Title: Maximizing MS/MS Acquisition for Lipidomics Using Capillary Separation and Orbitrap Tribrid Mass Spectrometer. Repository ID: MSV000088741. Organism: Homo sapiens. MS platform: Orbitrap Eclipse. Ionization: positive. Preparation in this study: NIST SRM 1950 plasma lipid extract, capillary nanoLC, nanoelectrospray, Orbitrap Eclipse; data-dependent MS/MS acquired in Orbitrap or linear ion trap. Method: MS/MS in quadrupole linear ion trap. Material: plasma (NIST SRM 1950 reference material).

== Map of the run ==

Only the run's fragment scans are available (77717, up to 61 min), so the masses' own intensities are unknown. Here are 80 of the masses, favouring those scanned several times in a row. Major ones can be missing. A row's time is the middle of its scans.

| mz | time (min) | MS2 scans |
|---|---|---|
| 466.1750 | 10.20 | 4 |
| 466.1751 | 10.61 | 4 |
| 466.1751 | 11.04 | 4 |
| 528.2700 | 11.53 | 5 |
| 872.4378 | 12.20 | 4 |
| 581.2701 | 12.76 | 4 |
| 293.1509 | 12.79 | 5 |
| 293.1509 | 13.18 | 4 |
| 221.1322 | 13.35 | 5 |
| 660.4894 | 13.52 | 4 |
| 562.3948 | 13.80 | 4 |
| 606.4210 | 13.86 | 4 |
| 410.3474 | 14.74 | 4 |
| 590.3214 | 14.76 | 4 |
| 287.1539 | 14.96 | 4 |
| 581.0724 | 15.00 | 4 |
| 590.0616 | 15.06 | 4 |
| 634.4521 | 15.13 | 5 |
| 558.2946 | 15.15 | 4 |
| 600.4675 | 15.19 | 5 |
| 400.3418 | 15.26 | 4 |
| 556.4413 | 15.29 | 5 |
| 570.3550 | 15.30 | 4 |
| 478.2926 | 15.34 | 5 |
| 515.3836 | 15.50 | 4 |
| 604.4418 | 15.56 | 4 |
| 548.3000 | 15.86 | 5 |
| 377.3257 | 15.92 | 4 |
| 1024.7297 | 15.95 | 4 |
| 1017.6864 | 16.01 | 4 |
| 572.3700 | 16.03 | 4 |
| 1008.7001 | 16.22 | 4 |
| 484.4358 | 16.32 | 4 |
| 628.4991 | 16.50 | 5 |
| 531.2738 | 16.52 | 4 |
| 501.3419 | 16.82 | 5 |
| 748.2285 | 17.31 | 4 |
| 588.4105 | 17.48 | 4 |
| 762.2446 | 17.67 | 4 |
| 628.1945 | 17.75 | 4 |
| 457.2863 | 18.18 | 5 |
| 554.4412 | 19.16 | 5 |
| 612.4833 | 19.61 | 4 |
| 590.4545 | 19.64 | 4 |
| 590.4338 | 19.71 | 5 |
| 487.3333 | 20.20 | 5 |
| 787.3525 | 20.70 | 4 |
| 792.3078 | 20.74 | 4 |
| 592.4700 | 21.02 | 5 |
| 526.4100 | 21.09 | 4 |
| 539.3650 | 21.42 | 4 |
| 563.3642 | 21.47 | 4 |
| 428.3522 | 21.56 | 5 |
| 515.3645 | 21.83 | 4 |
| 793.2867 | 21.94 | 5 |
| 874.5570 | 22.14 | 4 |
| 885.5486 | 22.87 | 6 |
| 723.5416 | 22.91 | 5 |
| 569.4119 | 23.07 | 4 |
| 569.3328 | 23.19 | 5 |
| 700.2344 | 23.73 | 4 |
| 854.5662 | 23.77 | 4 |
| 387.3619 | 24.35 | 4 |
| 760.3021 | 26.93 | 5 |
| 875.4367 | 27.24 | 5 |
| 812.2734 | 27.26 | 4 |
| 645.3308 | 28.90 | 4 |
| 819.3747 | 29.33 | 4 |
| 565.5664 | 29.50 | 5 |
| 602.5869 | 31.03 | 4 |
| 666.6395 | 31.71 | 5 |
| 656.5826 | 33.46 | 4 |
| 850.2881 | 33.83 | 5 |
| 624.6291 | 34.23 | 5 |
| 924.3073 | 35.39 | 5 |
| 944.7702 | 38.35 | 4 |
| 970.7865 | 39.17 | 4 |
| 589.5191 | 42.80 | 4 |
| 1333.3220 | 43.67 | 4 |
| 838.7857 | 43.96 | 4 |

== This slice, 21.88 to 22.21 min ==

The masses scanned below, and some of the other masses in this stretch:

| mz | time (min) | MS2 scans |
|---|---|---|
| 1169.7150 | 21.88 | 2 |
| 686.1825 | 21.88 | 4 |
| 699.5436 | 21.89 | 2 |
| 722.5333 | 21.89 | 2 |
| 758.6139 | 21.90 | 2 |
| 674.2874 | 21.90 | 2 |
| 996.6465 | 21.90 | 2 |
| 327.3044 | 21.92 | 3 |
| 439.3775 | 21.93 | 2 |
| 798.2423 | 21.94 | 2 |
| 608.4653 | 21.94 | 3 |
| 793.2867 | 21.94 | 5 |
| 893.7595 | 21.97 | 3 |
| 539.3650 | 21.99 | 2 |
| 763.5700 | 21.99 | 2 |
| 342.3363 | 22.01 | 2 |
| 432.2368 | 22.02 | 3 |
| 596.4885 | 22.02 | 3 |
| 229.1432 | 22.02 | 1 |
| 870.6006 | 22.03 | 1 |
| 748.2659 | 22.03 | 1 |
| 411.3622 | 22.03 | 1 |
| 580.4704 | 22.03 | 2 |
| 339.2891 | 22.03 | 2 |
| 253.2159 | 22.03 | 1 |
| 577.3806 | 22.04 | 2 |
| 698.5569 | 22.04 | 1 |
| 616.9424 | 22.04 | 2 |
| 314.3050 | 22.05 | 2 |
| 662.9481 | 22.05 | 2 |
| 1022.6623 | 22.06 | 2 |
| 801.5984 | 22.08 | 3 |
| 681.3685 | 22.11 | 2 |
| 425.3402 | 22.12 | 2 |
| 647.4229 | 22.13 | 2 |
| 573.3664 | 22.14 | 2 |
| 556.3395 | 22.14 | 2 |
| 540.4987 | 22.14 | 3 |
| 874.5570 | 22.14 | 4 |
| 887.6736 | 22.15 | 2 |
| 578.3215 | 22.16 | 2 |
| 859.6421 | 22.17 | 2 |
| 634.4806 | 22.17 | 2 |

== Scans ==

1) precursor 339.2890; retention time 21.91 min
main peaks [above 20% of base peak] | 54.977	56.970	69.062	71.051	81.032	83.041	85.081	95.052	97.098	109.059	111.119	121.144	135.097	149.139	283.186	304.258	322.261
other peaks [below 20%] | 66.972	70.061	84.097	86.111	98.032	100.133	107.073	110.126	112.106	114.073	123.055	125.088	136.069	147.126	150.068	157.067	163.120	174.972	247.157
Losses from the precursor: NH3 to 322.261.

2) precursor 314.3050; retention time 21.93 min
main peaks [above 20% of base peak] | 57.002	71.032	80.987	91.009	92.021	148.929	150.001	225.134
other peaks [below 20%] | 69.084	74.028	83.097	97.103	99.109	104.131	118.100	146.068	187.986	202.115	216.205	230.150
Ion formula probably C19H40NO2+. Some main peaks are unassigned, so the spectrum may be mixed.

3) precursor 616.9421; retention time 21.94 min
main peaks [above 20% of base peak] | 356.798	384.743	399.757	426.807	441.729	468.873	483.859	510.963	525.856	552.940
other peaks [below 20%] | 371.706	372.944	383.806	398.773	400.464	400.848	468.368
Likely inorganic or metal-containing ion.

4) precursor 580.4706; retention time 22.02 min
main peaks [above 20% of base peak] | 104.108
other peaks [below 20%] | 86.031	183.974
Ion formula probably C31H67NO6P+.

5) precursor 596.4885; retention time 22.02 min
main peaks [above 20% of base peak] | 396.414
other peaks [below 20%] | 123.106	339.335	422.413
Ion formula C35H66NO6+; adduct and structure open. A better scan would help confirm this.

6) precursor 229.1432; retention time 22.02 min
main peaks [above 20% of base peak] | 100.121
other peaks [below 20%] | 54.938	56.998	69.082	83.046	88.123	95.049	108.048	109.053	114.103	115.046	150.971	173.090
Ion formula probably C12H21O4+. This ion alone may not settle the call. Some main peaks are unassigned, so the spectrum may be mixed.

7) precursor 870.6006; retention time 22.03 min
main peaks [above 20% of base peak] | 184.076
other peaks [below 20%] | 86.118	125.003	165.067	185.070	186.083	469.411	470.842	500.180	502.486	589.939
Ion formula C51H85NO8P+; adduct and structure open. Likely class: Glycerophospholipids.
Peaks:
  184.076 C12H10NO+

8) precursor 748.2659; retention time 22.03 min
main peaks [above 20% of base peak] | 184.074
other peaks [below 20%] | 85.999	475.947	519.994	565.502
Ranked ion formulas (unconfirmed): C40H43N3NaO8S+, score 0.23.

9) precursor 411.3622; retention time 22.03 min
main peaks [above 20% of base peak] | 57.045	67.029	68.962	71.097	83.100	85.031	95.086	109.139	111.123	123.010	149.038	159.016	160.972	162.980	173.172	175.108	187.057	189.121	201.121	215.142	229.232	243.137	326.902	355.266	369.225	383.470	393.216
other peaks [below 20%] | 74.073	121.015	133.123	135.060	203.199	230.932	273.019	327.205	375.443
Ion formula probably C29H47O+. This ion alone may not settle the call.

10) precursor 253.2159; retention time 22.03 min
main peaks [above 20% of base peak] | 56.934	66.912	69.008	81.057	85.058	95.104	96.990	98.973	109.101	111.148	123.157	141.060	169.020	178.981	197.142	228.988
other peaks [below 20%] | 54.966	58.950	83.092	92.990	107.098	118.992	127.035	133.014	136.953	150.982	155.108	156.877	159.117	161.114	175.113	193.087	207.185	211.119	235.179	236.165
No confident match or formula.

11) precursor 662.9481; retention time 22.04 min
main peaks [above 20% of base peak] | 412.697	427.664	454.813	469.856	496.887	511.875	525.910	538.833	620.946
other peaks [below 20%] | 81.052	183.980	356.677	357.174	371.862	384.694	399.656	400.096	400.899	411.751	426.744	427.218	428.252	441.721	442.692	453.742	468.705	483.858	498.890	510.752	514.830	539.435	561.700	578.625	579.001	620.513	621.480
Likely inorganic or metal-containing ion.

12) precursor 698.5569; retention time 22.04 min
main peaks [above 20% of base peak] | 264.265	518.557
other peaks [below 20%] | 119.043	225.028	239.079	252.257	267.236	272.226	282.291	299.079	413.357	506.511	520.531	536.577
C40H76NO8+; most likely C40H75NO8 as [M+H]+. No structure assigned. Some main peaks are unassigned, so the spectrum may be mixed.

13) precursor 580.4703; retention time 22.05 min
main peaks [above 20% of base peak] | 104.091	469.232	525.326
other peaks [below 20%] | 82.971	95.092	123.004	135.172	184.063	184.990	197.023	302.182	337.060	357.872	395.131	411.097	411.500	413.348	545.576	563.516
Ion formula C31H67NO6P+; adduct and structure open. A better scan would help confirm this.

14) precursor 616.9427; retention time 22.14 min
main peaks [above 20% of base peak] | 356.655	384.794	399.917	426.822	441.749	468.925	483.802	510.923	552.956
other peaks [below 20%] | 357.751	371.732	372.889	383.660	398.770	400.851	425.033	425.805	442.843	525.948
Likely inorganic or metal-containing ion.

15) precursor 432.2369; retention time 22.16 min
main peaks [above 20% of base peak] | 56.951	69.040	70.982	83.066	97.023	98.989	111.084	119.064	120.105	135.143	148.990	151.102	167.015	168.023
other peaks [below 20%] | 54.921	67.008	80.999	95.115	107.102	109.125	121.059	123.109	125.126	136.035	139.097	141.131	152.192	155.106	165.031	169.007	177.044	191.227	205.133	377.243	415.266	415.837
Unknown.

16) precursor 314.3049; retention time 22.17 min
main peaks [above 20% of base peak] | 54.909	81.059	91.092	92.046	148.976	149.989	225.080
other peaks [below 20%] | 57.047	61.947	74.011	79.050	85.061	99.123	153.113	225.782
Ion formula probably C19H40NO2+. Some main peaks are unassigned, so the spectrum may be mixed.

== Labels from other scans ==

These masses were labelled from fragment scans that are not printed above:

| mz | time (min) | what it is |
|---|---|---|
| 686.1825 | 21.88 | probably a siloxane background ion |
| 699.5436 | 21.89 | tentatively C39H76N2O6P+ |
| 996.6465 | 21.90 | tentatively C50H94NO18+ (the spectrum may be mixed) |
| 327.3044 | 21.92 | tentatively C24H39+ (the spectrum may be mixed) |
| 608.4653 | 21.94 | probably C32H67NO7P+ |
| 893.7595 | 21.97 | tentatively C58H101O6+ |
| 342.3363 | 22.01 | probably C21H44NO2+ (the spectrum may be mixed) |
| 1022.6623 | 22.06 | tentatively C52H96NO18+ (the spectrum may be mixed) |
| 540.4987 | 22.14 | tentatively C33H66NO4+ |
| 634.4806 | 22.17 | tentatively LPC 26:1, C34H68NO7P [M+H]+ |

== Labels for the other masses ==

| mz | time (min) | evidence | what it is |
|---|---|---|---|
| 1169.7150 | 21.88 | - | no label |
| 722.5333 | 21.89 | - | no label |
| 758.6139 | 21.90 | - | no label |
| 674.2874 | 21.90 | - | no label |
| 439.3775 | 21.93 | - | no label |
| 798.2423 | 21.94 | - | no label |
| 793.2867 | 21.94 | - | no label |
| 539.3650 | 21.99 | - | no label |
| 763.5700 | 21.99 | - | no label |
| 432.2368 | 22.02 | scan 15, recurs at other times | no label (perhaps background, or a peak's tail) |
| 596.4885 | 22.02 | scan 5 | probably C35H66NO6+ |
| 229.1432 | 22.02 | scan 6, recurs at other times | tentatively C12H21O4+ (the spectrum may be mixed) (perhaps background, or a peak's tail) |
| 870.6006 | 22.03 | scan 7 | C51H85NO8P+ |
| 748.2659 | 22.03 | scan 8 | no label |
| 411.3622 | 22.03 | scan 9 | tentatively C29H47O+ |
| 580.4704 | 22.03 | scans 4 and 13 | tentatively C31H67NO6P+ |
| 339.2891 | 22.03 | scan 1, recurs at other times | no label (perhaps background, or a peak's tail) |
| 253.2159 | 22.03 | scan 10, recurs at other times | no label (perhaps background, or a peak's tail) |
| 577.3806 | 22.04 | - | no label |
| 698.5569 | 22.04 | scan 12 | probably C40H75NO8 [M+H]+ (the spectrum may be mixed) |
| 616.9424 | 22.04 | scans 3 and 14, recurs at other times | probably an inorganic or metal-containing ion (perhaps background, or a peak's tail) |
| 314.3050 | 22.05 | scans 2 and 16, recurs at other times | tentatively C19H40NO2+ (the spectrum may be mixed) (perhaps background, or a peak's tail) |
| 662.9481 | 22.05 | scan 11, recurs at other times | probably an inorganic or metal-containing ion (perhaps background, or a peak's tail) |
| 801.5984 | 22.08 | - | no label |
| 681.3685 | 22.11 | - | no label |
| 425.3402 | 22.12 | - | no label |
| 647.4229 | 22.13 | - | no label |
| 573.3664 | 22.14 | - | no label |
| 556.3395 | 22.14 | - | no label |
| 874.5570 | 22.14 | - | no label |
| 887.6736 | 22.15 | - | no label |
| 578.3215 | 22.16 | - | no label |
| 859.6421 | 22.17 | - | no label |